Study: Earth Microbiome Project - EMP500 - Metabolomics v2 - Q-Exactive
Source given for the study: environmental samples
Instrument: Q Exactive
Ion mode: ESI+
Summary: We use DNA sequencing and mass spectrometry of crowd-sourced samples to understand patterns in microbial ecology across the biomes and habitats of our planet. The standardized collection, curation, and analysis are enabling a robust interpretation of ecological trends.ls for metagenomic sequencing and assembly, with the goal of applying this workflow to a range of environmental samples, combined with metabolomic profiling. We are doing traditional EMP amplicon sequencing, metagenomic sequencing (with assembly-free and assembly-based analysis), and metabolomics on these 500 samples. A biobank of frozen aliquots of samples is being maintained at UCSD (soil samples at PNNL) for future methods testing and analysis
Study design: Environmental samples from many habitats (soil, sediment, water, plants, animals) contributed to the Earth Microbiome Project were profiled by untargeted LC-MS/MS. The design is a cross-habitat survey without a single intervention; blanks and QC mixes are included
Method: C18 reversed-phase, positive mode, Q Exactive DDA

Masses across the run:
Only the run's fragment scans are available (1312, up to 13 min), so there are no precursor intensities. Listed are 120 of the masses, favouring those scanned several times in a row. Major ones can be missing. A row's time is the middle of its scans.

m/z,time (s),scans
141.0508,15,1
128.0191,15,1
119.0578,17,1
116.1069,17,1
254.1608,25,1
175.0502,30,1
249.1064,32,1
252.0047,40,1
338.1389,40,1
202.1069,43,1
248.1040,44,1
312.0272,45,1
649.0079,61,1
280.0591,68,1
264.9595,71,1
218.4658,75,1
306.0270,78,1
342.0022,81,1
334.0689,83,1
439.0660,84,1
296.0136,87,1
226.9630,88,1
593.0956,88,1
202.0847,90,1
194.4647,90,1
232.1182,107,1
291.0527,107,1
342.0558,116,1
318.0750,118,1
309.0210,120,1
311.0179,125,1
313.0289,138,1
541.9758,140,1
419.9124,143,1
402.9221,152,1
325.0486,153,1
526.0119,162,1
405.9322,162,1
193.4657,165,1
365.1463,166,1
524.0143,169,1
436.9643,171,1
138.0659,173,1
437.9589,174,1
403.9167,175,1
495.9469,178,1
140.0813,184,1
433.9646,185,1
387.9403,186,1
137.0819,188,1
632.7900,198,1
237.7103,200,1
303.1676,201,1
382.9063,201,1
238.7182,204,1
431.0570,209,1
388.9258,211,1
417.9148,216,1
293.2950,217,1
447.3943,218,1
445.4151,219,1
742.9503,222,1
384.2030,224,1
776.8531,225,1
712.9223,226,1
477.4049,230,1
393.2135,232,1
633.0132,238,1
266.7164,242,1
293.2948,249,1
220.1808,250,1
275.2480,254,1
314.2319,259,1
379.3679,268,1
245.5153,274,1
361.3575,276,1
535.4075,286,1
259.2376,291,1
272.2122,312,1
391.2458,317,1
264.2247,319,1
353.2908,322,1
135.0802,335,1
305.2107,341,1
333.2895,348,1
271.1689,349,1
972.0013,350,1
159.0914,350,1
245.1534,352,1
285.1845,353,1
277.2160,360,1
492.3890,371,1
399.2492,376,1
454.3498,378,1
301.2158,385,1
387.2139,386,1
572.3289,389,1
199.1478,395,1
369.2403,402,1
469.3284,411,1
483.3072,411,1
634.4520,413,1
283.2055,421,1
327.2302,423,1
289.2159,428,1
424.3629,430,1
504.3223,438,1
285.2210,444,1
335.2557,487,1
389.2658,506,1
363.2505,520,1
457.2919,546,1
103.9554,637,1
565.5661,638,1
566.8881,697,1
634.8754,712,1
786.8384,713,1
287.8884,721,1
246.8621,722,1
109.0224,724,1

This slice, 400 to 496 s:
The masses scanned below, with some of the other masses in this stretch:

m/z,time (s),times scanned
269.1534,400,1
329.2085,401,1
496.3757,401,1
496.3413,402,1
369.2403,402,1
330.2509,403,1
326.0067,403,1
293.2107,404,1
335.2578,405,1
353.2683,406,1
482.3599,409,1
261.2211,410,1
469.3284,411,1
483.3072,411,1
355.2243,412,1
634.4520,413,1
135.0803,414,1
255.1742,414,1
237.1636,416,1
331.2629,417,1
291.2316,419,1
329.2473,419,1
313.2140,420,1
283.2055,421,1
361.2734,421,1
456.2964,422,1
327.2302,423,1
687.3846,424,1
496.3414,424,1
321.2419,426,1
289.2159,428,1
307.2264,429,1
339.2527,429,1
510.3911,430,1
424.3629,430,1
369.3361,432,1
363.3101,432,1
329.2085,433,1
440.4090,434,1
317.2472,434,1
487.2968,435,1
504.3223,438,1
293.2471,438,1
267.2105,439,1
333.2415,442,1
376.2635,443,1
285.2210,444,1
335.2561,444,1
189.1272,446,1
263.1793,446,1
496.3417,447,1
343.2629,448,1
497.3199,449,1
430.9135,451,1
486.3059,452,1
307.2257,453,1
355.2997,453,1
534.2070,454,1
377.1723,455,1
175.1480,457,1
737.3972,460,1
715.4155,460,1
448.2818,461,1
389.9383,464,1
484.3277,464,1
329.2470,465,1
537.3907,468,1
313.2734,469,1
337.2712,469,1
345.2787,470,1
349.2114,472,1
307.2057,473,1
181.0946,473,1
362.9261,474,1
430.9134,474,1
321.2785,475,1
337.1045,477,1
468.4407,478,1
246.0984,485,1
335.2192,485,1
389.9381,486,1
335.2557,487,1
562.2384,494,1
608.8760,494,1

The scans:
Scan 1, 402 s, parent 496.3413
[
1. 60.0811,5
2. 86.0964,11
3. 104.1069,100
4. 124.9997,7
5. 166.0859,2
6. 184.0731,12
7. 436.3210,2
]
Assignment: Tentative: LPC 16:0 (C24H51NO7P, [M]+). Compound class: lysophosphatidylcholine.

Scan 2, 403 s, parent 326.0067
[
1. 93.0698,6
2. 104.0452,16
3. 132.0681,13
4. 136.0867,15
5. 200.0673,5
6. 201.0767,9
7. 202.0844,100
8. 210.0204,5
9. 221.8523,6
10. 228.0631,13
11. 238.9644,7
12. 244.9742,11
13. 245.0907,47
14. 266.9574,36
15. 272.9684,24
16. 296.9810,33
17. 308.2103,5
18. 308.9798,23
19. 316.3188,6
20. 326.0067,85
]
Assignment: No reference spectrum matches. No confident formula. Precursor loses NH3 to 308.9798. Low-mass fragments fit 93.0698 C7H9+.

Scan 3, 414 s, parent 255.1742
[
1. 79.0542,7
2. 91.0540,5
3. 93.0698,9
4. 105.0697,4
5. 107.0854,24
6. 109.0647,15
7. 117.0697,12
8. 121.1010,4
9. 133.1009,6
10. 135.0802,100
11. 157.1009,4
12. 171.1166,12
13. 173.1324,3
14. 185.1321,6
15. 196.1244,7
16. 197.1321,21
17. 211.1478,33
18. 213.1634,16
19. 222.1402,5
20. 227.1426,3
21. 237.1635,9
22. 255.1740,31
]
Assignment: The ion is C18H23O+.

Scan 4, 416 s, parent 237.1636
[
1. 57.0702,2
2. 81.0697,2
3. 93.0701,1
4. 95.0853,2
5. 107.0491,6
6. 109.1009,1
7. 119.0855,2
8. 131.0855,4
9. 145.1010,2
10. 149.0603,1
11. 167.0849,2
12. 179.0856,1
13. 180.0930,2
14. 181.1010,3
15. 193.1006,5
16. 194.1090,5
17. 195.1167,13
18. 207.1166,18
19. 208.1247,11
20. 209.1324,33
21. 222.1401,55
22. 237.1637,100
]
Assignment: The ion is C18H21+.

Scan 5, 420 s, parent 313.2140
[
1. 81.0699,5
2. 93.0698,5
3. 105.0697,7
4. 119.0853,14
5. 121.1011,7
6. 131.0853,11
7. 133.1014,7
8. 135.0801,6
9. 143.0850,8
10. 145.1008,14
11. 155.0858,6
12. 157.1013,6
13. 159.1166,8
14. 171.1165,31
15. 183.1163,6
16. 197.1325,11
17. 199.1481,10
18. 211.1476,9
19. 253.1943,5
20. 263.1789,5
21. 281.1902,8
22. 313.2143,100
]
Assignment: The ion is C19H30NaO2+. Class: Fatty Acyls. This ion alone may not settle the call.

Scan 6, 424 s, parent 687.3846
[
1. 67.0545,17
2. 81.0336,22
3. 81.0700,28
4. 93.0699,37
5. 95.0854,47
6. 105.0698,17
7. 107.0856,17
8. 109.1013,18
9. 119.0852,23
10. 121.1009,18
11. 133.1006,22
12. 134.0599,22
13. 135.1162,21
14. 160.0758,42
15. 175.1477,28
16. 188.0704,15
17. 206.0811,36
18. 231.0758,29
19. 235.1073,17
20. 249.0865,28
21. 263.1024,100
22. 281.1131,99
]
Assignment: C37H55N2O10+; most likely C37H54N2O10 as [M+H]+. No structure assigned. Class: Azoles.
Candidates for C37H54N2O10 [M+H]+, with the chance of each: COC(=O)NCC=Cc1nc(CCC=CC(=O)OC2CC3CC(=O)OC(C=CCC(C)C)CC4CCCC(CC(OC)CC(C2)O3)O4)co1 0.31; COC(=O)NCC=Cc1nc(CCC=CC(=O)OC2CC3CC(=O)OC(C=CC(C)C)CC4CCC(C)C(CC(OC)CC(C2)O3)O4)co1 0.30; COC(=O)NC=Cc1nc(CCC=CC(=O)OC2CC3CC(=O)OC(C=CCC(C)C)CC4CCC(C)C(CC(OC)CC(C2)O3)O4)co1 0.03; something else 0.36

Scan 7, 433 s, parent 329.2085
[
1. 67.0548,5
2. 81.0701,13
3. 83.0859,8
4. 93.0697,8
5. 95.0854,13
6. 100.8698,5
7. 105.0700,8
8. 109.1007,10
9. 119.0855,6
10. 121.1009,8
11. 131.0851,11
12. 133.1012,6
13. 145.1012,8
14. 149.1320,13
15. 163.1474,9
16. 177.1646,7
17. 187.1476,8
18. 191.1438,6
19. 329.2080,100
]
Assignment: The ion is C19H30NaO3+. This ion alone may not settle the call.

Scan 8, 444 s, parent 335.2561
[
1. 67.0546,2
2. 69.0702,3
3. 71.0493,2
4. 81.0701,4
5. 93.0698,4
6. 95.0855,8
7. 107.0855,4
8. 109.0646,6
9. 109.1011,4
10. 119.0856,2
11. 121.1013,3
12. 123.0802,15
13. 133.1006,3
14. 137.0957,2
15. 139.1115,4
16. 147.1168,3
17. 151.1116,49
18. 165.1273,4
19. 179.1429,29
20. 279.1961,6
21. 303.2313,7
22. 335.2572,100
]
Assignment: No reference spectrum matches. No confident formula. Low-mass fragments fit 165.1273 C11H17O+, 151.1116 C10H15O+, 123.0802 C8H11O+, 109.0646 C7H9O+, 95.0855 C7H11+.

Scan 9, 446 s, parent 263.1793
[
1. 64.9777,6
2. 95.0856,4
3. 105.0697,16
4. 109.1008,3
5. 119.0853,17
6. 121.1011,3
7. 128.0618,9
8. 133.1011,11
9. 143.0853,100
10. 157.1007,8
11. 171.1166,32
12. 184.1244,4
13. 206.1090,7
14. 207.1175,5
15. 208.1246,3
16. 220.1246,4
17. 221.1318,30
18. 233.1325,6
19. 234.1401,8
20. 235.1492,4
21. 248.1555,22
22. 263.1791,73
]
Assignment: The ion is C20H23+.

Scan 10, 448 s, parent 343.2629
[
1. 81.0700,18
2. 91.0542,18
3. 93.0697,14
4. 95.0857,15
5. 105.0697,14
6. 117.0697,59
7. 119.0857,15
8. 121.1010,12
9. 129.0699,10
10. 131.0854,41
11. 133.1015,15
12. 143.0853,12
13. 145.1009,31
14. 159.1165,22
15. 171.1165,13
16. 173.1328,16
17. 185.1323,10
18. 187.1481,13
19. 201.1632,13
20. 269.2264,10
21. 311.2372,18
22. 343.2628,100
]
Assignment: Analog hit: FA 20:5;O | [M+H-H2O]+ | delta +42.0470 | +C3H6. Ion formula C23H35O2+. Most simply C3H6 more (longer chain), position undetermined. The link is tentative.

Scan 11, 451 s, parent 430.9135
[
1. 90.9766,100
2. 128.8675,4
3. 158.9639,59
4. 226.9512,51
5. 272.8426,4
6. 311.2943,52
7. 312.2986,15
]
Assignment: Reads as salt cluster ion.

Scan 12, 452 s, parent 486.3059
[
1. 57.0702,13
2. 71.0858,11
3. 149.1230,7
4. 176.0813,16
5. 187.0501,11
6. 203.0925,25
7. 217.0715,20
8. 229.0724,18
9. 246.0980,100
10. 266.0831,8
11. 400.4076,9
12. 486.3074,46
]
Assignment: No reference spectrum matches. No confident formula. Low-mass fragments fit 71.0858 C5H11+, 57.0702 C4H9+.

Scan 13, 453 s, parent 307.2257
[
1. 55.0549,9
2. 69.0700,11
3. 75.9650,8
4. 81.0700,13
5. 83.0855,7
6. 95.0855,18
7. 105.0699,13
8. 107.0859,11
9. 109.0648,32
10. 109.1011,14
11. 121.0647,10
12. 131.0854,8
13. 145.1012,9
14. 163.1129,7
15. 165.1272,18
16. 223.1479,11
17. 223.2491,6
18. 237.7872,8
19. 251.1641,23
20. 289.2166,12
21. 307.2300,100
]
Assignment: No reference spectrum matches. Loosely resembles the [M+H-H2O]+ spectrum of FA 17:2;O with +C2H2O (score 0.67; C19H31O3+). Ranked ion formulas (unconfirmed): C19H31O3+, score 0.87. Precursor loses C4H8 to 251.1641. Low-mass fragments fit 165.1272 C11H17O+, 109.1011 C8H13+, 109.0648 C7H9O+, 105.0699 C8H9+, 95.0855 C7H11+.

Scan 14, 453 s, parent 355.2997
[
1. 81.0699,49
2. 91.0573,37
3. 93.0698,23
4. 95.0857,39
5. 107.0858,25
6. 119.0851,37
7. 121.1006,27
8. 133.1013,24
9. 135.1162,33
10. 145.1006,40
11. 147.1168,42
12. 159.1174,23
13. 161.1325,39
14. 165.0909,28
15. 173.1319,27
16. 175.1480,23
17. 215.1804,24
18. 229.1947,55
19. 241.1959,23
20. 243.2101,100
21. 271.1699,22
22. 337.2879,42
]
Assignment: The ion is C25H39O+. Class: Steroids and steroid derivatives.
Candidates for C25H42O3 [M+H-2H2O]+, with the chance of each: CC(=O)CCC(C)C1CCC2C3C(O)CC4CC(O)CCC4(C)C3CCC12C 0.08; CC(=O)CCC(C)C1CCC2C3CCC4CC(O)CCC4(C)C3CC(O)C12C (in silico) 0.07; CC(CO)CCC1CC2C(CC3C2CCC2C3CCC3CC(O)CCC32C)O1 0.06; CC(=O)CCC(C)C1CCC2C3CC(O)C4CC(O)CCC4(C)C3CCC12C 0.03; something else 0.76

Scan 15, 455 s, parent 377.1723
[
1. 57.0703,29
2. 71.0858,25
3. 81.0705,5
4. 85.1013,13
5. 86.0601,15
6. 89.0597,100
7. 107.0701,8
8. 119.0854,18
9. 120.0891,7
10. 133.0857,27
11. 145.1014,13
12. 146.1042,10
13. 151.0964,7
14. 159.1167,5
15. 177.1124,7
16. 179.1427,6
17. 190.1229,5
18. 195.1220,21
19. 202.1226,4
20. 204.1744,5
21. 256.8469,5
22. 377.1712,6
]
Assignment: Ion formula probably C22H26NaO4+.

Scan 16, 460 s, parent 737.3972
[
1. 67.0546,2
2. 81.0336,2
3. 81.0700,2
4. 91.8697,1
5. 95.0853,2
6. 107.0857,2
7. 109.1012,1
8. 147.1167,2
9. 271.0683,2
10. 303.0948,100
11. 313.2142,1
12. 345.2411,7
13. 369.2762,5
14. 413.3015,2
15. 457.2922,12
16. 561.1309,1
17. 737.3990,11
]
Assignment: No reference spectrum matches. Ranked ion formulas (unconfirmed): C39H58N2NaO10+, score 0.20.

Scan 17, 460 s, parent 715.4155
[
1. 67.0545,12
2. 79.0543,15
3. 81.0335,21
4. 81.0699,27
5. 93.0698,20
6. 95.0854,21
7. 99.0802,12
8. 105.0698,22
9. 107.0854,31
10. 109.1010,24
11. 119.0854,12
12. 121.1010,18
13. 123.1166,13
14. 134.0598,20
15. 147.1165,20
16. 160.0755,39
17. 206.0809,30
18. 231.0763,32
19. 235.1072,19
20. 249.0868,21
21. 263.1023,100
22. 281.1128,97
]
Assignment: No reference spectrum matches. Ranked ion formulas (unconfirmed): C39H59N2O10+, score 0.30. Low-mass fragments fit 109.1010 C8H13+, 107.0854 C8H11+, 105.0698 C8H9+, 81.0699 C6H9+, 81.0335 C5H5O+.

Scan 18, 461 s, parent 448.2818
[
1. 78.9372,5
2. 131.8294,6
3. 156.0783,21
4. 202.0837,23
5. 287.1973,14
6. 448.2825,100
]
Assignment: Ion formula probably C27H39NNaO3+.

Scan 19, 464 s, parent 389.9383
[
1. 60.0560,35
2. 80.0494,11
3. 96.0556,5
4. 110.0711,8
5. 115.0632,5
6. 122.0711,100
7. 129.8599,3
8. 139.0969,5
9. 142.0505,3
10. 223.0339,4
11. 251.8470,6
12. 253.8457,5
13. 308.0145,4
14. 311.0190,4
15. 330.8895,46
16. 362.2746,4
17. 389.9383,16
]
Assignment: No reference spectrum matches. Ranked ion formulas (unconfirmed): C11H9BrN3O6S+, score 0.08. Low-mass fragments fit 122.0711 C6H8N3+, 110.0711 C5H8N3+, 80.0494 C5H6N+.

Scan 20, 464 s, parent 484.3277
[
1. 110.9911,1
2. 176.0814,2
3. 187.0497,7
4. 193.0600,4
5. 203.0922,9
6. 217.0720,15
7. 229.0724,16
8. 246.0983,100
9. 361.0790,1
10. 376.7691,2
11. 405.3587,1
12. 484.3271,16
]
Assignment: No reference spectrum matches. No confident formula.

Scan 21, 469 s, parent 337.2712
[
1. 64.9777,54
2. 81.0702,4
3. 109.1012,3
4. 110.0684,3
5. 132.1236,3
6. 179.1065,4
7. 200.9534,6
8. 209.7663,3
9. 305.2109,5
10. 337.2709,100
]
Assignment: The ion is C19H38NaO3+. This ion alone may not settle the call.

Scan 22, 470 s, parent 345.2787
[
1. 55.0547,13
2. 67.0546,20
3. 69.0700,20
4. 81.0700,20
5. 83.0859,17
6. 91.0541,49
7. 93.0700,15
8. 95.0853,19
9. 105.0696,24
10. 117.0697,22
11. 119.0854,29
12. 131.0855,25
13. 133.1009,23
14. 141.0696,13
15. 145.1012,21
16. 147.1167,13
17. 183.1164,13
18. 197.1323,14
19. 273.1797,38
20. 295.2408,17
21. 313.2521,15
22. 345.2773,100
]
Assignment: Tentatively the lipid FA 22:4;O methyl ester (C23H38O3, [M+H-H2O]+).

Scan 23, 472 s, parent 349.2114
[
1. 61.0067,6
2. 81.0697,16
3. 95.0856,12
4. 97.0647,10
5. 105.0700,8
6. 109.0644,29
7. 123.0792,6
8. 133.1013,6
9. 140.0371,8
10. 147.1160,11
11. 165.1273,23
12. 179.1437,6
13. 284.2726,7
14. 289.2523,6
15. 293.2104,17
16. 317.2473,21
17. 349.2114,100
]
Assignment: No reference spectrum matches. No confident formula. Low-mass fragments fit 165.1273 C11H17O+, 109.0644 C7H9O+, 97.0647 C6H9O+, 95.0856 C7H11+, 81.0697 C6H9+.

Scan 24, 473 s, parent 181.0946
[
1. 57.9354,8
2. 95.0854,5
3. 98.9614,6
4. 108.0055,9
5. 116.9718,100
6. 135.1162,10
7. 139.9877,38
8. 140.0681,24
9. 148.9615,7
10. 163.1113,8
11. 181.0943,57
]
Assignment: Ion formula probably C7H14N2NaO2+. Much of the strong signal is not assigned to this ion.

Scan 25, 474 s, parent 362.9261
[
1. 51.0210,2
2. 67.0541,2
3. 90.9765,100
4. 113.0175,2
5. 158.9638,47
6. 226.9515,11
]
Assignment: Reads as salt cluster ion.

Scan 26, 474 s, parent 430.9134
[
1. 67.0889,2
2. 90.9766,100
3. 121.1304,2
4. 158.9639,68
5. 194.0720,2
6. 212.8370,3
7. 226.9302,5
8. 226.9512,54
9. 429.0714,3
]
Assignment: Reads as salt cluster ion.

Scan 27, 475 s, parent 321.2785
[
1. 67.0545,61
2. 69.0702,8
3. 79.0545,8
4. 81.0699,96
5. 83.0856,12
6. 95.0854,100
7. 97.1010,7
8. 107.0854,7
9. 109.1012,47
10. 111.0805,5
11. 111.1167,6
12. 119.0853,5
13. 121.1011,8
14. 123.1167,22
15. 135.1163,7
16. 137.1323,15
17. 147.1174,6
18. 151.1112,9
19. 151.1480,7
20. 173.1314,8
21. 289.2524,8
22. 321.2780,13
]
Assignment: Tentatively the lipid FA 20:2;O methyl ester (C21H38O3, [M+H-H2O]+).

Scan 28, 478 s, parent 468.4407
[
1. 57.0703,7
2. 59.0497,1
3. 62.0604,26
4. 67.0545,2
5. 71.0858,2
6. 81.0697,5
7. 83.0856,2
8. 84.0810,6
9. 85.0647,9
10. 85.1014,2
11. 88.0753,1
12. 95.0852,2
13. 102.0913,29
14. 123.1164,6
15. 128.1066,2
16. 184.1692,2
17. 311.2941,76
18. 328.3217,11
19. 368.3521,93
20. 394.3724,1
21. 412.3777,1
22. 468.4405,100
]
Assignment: [M+H]+ of C29H57NO3; probably CCCCCCCCCCCCCCCCCC(=O)OCCN1C(C)(C)CC(O)CC1(C)C or a near isomer. Class: Fatty Acyls.

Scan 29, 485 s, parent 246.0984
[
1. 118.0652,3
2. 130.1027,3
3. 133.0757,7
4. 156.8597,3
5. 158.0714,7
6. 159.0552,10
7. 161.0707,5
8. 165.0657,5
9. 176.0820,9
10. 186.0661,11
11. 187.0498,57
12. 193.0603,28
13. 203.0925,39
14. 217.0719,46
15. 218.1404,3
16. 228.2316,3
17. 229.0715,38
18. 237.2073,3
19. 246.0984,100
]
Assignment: [M+H]+ of C11H11N5O2; best candidate, uncertain: N=C1NC(=O)C(=C2CCNC(=O)c3[nH]ccc32)N1.
Candidates for C11H11N5O2 [M+H]+, with the chance of each: N=C1NC(=O)C(=C2CCNC(=O)c3[nH]ccc32)N1 0.59; NC1=NC(=C2CNC(=O)c3[nH]ccc3C2)C(=O)N1 0.06; something else 0.35

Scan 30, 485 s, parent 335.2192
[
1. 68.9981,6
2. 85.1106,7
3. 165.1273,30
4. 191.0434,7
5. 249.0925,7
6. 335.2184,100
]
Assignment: Ion formula probably C18H32NaO4+.

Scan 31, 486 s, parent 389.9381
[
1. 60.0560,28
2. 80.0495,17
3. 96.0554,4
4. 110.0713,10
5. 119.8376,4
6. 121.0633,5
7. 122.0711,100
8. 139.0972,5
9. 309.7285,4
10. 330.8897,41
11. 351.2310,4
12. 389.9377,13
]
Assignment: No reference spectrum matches. No confident formula. Low-mass fragments fit 139.0972 C6H11N4+, 122.0711 C6H8N3+, 110.0713 C5H8N3+, 80.0495 C5H6N+.

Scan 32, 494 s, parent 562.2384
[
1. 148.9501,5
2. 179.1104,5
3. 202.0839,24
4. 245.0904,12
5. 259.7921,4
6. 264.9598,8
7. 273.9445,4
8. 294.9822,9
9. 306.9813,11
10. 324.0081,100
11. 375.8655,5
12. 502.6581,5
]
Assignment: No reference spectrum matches. Ranked ion formulas (unconfirmed): C23H42NNaO11P+, score 0.58. If right, neutral C23H42NO11P, [M+Na]+.

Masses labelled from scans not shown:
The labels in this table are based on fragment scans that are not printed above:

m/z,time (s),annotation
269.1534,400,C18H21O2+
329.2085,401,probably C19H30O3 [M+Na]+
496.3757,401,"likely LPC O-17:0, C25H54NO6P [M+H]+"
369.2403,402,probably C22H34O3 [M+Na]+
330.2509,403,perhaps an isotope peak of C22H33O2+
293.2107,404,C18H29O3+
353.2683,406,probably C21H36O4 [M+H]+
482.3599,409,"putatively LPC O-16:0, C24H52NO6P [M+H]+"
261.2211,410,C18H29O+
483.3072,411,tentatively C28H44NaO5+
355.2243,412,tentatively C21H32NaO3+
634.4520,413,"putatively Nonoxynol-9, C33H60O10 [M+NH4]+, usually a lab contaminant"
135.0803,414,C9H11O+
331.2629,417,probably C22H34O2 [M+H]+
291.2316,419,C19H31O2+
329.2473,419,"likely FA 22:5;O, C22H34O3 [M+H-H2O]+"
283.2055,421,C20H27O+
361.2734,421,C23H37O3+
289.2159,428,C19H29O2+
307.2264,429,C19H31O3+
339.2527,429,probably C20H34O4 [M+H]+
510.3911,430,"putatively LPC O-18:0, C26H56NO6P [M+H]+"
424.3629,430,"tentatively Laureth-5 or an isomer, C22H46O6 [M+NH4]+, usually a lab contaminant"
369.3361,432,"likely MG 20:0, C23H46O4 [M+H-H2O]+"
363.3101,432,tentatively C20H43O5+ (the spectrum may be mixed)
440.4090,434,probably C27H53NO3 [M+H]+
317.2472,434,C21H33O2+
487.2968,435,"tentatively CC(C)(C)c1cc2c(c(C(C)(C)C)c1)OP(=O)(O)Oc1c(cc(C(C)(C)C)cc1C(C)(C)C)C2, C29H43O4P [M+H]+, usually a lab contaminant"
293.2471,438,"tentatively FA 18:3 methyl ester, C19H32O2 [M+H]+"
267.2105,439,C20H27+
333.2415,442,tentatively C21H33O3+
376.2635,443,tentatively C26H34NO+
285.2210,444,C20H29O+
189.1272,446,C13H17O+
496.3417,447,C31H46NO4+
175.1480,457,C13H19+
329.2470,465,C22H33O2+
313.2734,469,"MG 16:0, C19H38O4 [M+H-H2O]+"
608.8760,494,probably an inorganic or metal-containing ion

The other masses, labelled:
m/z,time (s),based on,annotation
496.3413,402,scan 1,"tentatively LPC 16:0 or an isomer, C24H51NO7P [M]+"
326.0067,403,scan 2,unassigned
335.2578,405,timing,probably [M+H-H2O]+ of the molecule that gives 353.2683 (C21H36O4)
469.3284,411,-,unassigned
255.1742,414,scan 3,C18H23O+
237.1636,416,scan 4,C18H21+
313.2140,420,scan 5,probably C19H30NaO2+
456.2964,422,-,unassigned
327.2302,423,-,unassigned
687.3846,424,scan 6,probably C37H54N2O10 [M+H]+
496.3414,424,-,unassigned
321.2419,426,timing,probably [M+H-H2O]+ of the molecule that gives 339.2527 (C20H34O4)
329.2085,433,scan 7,probably C19H30NaO3+
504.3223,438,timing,"probably [M+NH4]+ of the molecule that gives 487.2968 (C29H43O4P), usually a lab contaminant"
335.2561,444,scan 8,unassigned
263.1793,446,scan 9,C20H23+
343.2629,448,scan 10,C23H35O2+
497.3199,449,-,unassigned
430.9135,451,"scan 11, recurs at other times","probably a salt cluster ion (perhaps background, or a peak's tail)"
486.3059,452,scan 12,unassigned
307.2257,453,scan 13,unassigned
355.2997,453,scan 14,C25H39O+
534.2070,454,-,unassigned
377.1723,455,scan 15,tentatively C22H26NaO4+
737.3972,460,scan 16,unassigned
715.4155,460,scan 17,unassigned
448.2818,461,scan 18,tentatively C27H39NNaO3+
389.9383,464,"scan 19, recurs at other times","unassigned (perhaps background, or a peak's tail)"
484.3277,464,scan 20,unassigned
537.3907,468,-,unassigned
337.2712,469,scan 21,probably C19H38NaO3+
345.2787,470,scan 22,"tentatively FA 22:4;O methyl ester, C23H38O3 [M+H-H2O]+"
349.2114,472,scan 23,unassigned
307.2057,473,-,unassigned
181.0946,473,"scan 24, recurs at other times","tentatively C7H14N2NaO2+ (the spectrum may be mixed) (perhaps background, or a peak's tail)"
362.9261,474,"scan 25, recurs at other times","probably a salt cluster ion (perhaps background, or a peak's tail)"
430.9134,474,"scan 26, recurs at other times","probably a salt cluster ion (perhaps background, or a peak's tail)"
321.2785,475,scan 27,"tentatively FA 20:2;O methyl ester, C21H38O3 [M+H-H2O]+"
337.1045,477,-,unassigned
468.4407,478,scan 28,"likely CCCCCCCCCCCCCCCCCC(=O)OCCN1C(C)(C)CC(O)CC1(C)C or an isomer, C29H57NO3 [M+H]+, usually a lab contaminant"
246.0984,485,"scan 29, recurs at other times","tentatively N=C1NC(=O)C(=C2CCNC(=O)c3[nH]ccc32)N1, C11H11N5O2 [M+H]+ (perhaps background, or a peak's tail)"
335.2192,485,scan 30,tentatively C18H32NaO4+
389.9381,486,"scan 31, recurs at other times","unassigned (perhaps background, or a peak's tail)"
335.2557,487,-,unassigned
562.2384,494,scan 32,unassigned

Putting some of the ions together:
- At 406 s, 2 masses probably come from one molecule, C21H36O4: 353.2683 [M+H]+ and 335.2578 [M+H-H2O]+.
- At 429 s, 2 masses probably come from one molecule, C20H34O4: 339.2527 [M+H]+ and 321.2419 [M+H-H2O]+.
- At 435 s, 2 masses probably come from one molecule, tentatively CC(C)(C)c1cc2c(c(C(C)(C)C)c1)OP(=O)(O)Oc1c(cc(C(C)(C)C)cc1C(C)(C)C)C2 (C29H43O4P), usually a lab contaminant: 487.2968 [M+H]+ and 504.3223 [M+NH4]+.